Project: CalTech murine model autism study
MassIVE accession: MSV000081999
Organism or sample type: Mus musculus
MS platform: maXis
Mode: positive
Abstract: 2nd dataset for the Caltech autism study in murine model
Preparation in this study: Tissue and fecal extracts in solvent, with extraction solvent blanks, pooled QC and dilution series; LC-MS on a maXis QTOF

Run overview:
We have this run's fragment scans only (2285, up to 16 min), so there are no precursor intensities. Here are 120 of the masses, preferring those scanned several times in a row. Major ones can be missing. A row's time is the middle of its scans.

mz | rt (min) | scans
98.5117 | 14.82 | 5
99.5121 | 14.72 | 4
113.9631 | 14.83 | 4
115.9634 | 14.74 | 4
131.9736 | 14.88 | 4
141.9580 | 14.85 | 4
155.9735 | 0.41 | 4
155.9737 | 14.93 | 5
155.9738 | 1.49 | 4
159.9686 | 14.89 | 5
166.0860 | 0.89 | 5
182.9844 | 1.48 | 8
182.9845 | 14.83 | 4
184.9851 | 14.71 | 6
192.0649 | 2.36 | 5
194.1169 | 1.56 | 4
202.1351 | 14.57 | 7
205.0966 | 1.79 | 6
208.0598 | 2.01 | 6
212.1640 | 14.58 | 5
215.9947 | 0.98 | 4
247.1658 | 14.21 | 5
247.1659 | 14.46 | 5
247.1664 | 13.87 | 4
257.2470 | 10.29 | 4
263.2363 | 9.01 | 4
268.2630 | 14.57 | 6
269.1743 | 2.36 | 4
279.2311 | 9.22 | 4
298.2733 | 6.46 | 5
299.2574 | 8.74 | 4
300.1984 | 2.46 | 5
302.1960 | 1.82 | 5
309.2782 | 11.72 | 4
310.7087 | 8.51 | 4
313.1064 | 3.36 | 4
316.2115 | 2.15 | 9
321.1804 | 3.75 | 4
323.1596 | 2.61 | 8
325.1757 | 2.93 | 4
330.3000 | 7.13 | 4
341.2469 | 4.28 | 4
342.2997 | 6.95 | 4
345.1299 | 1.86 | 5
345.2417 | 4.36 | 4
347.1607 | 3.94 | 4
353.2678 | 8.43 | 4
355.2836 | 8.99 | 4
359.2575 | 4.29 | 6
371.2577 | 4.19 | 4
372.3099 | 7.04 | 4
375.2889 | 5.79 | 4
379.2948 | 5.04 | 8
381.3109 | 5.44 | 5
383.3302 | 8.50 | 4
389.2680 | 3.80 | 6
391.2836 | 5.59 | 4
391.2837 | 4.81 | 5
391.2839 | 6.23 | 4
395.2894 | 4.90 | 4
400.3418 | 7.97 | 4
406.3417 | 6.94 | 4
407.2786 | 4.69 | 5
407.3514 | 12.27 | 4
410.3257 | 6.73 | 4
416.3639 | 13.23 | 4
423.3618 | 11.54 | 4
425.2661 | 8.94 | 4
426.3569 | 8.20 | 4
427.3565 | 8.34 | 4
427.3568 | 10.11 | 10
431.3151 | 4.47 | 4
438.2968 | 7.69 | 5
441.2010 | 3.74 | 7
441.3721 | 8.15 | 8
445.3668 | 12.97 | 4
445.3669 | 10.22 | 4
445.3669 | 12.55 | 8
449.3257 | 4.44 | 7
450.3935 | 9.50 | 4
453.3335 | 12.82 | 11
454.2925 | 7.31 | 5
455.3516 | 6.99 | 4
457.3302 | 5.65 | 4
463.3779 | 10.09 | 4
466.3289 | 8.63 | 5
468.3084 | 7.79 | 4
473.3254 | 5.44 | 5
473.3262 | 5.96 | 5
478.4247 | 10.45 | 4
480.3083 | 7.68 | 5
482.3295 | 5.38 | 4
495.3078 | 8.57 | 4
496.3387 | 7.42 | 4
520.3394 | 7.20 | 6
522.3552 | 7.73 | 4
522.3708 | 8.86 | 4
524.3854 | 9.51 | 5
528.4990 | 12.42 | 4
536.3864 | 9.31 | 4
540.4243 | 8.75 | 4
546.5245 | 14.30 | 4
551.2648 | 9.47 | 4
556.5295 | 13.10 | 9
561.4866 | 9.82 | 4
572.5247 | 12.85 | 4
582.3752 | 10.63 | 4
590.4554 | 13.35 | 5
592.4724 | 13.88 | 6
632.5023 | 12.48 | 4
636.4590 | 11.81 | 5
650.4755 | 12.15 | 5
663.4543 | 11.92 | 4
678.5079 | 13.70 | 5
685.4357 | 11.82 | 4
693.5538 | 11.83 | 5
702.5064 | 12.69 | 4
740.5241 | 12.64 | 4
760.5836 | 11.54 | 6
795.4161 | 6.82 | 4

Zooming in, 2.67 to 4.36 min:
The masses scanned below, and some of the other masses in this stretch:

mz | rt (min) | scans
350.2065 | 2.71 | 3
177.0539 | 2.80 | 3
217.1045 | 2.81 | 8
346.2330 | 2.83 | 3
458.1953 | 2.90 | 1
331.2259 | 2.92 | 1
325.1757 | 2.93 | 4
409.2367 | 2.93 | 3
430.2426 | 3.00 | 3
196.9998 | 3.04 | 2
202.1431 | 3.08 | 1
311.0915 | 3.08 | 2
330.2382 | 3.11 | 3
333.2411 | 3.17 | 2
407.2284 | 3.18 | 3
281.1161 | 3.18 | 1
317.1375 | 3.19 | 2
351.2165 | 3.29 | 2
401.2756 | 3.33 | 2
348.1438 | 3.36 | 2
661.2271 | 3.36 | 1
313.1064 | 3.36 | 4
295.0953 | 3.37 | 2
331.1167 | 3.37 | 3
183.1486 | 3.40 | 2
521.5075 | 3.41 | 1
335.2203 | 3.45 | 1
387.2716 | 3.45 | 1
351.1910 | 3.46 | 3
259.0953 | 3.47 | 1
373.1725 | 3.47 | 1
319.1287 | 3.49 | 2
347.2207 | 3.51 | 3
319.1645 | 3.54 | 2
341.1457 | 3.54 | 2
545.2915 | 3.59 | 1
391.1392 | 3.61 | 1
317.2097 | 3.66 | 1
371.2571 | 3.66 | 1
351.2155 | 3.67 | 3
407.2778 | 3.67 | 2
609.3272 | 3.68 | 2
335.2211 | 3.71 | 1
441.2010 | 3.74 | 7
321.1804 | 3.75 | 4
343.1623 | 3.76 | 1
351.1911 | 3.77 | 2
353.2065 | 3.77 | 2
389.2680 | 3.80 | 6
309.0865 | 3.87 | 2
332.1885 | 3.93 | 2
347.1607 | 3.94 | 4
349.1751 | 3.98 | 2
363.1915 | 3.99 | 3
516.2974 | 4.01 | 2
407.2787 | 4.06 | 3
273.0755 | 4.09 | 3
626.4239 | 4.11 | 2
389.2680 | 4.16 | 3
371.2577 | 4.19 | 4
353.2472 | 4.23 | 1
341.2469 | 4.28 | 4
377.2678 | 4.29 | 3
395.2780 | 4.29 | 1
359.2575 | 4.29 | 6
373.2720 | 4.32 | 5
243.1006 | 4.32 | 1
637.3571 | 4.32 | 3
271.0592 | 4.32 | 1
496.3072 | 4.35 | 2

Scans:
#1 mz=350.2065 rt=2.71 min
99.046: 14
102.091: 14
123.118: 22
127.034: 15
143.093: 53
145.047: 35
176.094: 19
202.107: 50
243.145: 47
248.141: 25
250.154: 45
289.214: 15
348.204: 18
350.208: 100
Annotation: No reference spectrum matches. Formula: undetermined. Fragments with one fitting formula: 102.091 C5H12NO+.

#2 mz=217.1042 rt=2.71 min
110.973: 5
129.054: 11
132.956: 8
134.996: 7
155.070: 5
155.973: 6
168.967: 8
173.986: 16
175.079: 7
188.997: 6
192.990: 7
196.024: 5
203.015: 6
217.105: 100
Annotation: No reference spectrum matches. Formula: undetermined.

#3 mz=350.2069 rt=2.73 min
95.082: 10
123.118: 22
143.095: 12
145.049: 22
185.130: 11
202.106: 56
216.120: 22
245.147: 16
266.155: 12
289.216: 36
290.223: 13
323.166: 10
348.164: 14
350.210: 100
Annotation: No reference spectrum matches. Formula: undetermined. Fragments with one fitting formula: 145.049 C6H9O4+.

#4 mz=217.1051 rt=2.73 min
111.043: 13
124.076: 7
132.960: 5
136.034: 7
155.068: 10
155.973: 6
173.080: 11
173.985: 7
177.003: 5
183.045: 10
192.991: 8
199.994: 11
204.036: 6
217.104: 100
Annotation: Composition C9H14N4NaO+; not identified further. A better scan would help confirm this.

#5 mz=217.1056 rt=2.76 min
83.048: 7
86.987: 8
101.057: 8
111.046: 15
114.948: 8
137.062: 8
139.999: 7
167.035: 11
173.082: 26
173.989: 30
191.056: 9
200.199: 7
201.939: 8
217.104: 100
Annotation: Ion formula probably C9H14N4NaO+. A better scan would help confirm this.

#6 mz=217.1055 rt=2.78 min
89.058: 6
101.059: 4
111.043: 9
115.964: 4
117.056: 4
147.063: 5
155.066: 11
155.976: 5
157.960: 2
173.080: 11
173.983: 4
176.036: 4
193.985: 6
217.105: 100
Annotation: Composition C9H14N4NaO+; not identified further.

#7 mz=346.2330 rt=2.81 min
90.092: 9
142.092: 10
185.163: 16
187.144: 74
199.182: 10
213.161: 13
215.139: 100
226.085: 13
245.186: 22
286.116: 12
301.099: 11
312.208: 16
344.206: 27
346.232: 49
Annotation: Ion formula probably C16H32N3O5+. A better scan would help confirm this.

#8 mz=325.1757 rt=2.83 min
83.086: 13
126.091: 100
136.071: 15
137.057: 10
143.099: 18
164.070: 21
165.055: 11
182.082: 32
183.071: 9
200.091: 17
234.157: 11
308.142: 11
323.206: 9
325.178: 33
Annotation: Ion formula probably C16H25N2O5+. A better scan would help confirm this.
Peak formulas, by exact mass:
126.091 C7H12NO+
164.070 C9H10NO2+
200.091 C9H14NO4+
325.178 C16H25N2O5+ (precursor)

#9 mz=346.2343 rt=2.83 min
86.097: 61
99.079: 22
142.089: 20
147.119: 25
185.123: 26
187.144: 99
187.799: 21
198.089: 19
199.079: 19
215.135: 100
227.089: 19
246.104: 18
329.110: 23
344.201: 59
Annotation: Ion formula probably C16H32N3O5+. A better scan would help confirm this. Some main peaks are unassigned, so the spectrum may be mixed.

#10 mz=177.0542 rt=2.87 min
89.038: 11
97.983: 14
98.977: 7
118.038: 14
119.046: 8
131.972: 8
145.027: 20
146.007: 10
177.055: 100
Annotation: Likely formula C10H8O3 ([M+H]+, ion C10H9O3+).

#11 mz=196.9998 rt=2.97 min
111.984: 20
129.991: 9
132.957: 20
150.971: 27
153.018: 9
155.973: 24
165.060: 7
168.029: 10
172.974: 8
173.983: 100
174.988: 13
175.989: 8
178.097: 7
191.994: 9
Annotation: Likely inorganic or metal-containing ion.

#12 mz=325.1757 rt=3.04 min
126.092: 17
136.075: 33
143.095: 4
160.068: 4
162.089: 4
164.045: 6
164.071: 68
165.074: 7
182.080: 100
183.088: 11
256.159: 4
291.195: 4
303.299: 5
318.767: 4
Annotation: Ion formula probably C16H25N2O5+. A better scan would help confirm this.
Peak formulas, by exact mass:
136.075 C8H10NO+
182.080 C9H12NO3+
183.088 C9H13NO3+•

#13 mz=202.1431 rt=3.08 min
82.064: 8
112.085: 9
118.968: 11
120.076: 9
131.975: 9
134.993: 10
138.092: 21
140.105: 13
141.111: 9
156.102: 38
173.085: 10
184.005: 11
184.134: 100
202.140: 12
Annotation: Ion formula probably C10H20NO3+. This spectrum alone may not be enough to confirm it.

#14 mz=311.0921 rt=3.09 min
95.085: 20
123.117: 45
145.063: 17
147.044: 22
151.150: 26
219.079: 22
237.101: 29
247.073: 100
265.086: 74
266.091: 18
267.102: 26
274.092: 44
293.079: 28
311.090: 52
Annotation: Composition C18H15O5+; not identified further. A better scan would help confirm this.

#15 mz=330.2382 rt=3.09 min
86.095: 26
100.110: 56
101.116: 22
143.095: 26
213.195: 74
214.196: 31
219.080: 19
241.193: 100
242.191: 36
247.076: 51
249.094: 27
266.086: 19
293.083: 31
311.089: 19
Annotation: Ion formula probably C16H32N3O4+. A better scan would help confirm this. Some main peaks are unassigned, so the spectrum may be mixed.

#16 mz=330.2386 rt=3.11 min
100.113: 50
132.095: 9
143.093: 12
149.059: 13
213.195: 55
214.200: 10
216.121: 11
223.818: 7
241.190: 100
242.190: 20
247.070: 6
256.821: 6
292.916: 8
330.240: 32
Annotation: Likely formula C16H31N3O4 ([M+H]+, ion C16H32N3O4+). A better scan would help confirm this.
Peak formulas, by exact mass:
149.059 C9H9O2+
213.195 C12H25N2O+
216.121 C10H18NO4+
241.190 C13H25N2O2+ (loss of C3H7NO2)
330.240 C16H32N3O4+ (precursor)

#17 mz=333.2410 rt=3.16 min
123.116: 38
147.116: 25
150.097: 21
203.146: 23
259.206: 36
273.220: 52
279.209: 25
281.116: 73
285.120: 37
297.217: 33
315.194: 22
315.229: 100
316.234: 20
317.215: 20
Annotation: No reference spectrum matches. Formula: undetermined. Losses from the precursor: H2O to 315.229, 3 H2O to 279.209, C2H4O2 to 273.220. Fragments with one fitting formula: 147.116 C11H15+, 123.116 C9H15+.

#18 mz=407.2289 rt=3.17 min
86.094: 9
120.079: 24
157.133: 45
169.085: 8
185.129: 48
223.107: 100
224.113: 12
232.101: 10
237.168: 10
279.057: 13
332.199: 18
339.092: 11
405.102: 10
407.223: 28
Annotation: Likely formula C20H30N4O5 ([M+H]+, ion C20H31N4O5+). A better scan would help confirm this.
Peak formulas, by exact mass:
157.133 C8H17N2O+
169.085 C9H13O3+
223.107 C11H15N2O3+
237.168 C11H25O5+
407.223 C20H31N4O5+ (precursor)
Possible structures for C20H30N4O5 [M+H]+ (probability):
CC(C)CC(NC(=O)C(C)N)C(=O)NC(Cc1ccccc1)C(=O)NCC(=O)O (in silico): 0.14
CCC(C)C(NC(=O)C(C)N)C(=O)NC(Cc1ccccc1)C(=O)NCC(=O)O (in silico): 0.04
not listed: 0.82

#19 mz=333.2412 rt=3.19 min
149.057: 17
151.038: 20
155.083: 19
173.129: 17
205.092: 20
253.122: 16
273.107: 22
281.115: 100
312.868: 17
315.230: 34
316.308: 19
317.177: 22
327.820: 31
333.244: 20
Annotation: Ion formula probably C21H33O3+. Some main peaks are unassigned, so the spectrum may be mixed.

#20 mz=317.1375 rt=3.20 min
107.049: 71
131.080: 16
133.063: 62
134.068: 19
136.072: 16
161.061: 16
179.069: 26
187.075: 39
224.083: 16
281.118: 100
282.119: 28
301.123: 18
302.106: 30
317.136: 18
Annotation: Likely formula C18H20O5 ([M+H]+, ion C18H21O5+).

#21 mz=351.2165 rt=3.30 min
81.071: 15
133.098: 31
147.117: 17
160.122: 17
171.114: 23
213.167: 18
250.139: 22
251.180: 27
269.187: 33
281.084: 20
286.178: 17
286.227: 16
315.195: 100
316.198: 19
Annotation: Ion formula probably C20H31O5+. Some main peaks are unassigned, so the spectrum may be mixed.

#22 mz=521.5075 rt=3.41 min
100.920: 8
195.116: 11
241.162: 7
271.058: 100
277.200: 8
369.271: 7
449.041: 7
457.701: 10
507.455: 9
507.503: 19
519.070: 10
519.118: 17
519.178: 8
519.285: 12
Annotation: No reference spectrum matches. Formula: undetermined.

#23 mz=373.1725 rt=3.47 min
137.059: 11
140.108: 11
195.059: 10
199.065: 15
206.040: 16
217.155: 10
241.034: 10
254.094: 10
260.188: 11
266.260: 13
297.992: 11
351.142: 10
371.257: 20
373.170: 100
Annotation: Ion formula probably C18H26N2NaO5+. Another ion of the same compound would help confirm this.

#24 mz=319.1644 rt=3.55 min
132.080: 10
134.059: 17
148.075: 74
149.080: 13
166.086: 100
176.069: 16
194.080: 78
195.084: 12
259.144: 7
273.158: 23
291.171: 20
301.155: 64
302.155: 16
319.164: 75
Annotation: Likely formula C17H22N2O4 ([M+H]+, ion C17H23N2O4+).
Peak formulas, by exact mass:
132.080 C9H10N+
134.059 C8H8NO+
148.075 C9H10NO+
166.086 C9H12NO2+
176.069 C10H10NO2+
194.080 C10H12NO3+
259.144 C15H19N2O2+ (loss of C2H4O2)
273.158 C16H21N2O2+ (loss of CH2O2)
319.164 C17H23N2O4+ (precursor)

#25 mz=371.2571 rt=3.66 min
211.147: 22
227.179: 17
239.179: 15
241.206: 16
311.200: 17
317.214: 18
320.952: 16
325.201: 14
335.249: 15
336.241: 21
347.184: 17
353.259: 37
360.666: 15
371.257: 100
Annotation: Ion formula probably C24H35O3+. Some main peaks are unassigned, so the spectrum may be mixed.

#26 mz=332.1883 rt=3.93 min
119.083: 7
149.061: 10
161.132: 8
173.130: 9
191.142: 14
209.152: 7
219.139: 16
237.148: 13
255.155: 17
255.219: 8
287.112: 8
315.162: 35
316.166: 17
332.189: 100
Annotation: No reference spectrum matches. Formula: undetermined. Losses from the precursor: NH3 to 315.162. Fragments with one fitting formula: 161.132 C12H17+.

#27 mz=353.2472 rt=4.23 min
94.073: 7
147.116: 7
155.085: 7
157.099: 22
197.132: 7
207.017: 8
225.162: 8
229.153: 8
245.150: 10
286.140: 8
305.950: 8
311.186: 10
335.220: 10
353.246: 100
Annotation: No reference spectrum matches. Formula: undetermined. Fragments with one fitting formula: 155.085 C12H11+, 147.116 C11H15+.

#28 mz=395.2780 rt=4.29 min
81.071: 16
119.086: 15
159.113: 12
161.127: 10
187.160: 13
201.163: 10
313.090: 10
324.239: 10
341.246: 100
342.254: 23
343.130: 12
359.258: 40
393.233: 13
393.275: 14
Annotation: Likely formula C23H38O5 ([M+H]+, ion C23H39O5+).
Peak formulas, by exact mass:
201.163 C15H21+
341.246 C23H33O2+ (loss of 3 H2O)
342.254 C23H34O2+•
359.258 C23H35O3+ (loss of 2 H2O)
Possible structures for C23H38O5 [M+H]+ (probability):
Norhyocholic acid, CC(CC(=O)O)C1CCC2C3C(O)C(O)C4CC(O)CCC4(C)C3CCC12C: 0.28
Norcholic acid, CC(CC(=O)O)C1CCC2C3C(O)CC4CC(O)CCC4(C)C3CC(O)C12C: 0.05
Noravicholic acid, CC(CC(=O)O)C1C(O)CC2C3C(O)CC4CC(O)CCC4(C)C3CCC21C: 0.03
not listed: 0.64

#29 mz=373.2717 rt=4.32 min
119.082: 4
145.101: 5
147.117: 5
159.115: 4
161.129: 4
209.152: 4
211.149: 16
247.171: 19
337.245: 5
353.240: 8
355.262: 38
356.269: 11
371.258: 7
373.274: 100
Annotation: Ion formula probably C24H37O3+. Class: Steroids and steroid derivatives.
Peak formulas, by exact mass:
145.101 C11H13+
147.117 C11H15+
159.115 C12H15+
209.152 C13H21O2+
355.262 C24H35O2+ (loss of H2O)
356.269 C24H36O2+•
373.274 C24H37O3+ (precursor)

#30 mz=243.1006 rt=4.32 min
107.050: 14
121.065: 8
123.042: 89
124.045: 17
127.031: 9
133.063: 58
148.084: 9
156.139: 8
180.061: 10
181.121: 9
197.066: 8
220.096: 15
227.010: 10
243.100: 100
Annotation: Composition C15H15O3+; not identified further. A better scan would help confirm this.

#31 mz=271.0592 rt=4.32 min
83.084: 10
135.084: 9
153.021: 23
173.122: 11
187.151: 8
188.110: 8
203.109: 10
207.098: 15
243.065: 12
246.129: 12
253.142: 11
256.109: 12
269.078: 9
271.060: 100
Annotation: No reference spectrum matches. Formula: undetermined. Losses from the precursor: CO to 243.065.

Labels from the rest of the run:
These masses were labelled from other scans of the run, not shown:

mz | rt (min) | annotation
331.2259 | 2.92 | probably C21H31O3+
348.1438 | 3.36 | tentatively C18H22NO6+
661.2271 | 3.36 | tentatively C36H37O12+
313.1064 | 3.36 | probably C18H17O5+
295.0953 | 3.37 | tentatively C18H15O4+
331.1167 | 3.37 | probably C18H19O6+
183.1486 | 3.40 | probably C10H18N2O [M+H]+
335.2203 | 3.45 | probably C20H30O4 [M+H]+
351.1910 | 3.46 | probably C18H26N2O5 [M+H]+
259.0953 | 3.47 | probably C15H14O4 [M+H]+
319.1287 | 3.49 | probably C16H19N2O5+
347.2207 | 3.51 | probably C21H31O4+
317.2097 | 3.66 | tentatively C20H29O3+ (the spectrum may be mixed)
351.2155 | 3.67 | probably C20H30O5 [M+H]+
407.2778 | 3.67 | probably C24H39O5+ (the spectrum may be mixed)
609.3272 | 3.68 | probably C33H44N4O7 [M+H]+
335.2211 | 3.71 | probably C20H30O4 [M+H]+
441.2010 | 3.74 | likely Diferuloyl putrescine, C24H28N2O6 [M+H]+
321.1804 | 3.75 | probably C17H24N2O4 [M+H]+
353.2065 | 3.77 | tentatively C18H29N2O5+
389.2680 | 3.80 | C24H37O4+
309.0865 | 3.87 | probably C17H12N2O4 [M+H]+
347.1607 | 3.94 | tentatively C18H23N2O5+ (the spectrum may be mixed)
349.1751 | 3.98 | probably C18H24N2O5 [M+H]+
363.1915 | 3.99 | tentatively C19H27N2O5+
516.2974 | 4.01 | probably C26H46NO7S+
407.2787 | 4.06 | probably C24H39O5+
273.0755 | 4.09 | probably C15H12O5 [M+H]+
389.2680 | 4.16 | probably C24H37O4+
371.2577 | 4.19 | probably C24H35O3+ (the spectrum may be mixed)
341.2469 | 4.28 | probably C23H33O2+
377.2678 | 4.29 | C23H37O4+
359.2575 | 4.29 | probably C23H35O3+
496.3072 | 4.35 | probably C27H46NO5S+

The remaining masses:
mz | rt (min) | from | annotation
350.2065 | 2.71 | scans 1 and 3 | not assigned
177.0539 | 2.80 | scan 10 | probably C10H8O3 [M+H]+
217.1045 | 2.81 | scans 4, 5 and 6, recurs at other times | probably C9H14N4NaO+ (perhaps background, or a peak's tail)
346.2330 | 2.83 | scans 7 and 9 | tentatively C16H32N3O5+
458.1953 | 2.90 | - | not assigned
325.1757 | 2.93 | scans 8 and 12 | tentatively C16H25N2O5+
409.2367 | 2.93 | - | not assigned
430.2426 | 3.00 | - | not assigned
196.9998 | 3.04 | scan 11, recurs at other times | probably an inorganic or metal-containing ion (perhaps background, or a peak's tail)
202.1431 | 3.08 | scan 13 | tentatively C10H20NO3+
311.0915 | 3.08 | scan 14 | probably C18H15O5+
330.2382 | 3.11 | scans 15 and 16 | probably C16H31N3O4 [M+H]+
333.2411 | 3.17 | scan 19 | tentatively C21H33O3+ (the spectrum may be mixed)
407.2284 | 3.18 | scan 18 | probably C20H30N4O5 [M+H]+
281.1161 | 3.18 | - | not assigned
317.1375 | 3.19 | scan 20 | probably C18H20O5 [M+H]+
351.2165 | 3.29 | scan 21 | tentatively C20H31O5+ (the spectrum may be mixed)
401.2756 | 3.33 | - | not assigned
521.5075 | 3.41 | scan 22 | not assigned
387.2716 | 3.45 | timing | probably [2M+Na]+ of the molecule that gives 183.1486 (C10H18N2O)
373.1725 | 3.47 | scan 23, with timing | probably [M+Na]+ of the molecule that gives 351.1910 (C18H26N2O5)
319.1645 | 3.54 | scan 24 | probably C17H22N2O4 [M+H]+
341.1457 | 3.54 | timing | probably [M+Na]+ of the molecule that gives 319.1645 (C17H22N2O4)
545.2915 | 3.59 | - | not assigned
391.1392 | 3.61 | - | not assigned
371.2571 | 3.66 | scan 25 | tentatively C24H35O3+ (the spectrum may be mixed)
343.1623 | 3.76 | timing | probably [M+Na]+ of the molecule that gives 321.1804 (C17H24N2O4)
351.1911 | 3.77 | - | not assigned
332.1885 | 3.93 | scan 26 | not assigned
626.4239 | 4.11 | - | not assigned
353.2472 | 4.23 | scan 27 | not assigned
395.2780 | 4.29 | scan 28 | probably C23H38O5 [M+H]+
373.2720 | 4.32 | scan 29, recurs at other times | tentatively C24H37O3+ (perhaps background, or a peak's tail)
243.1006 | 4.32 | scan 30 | probably C15H15O3+
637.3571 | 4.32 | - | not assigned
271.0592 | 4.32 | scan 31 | not assigned

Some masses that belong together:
- At 3.40 min, 2 masses probably come from one molecule, C10H18N2O: 183.1486 [M+H]+ and 387.2716 [2M+Na]+.
- At 3.46 min, 2 masses probably come from one molecule, C18H26N2O5: 351.1910 [M+H]+ and 373.1725 [M+Na]+.
- At 3.54 min, 2 masses probably come from one molecule, C17H22N2O4: 319.1645 [M+H]+ and 341.1457 [M+Na]+.
- At 3.75 min, 2 masses probably come from one molecule, C17H24N2O4: 321.1804 [M+H]+ and 343.1623 [M+Na]+.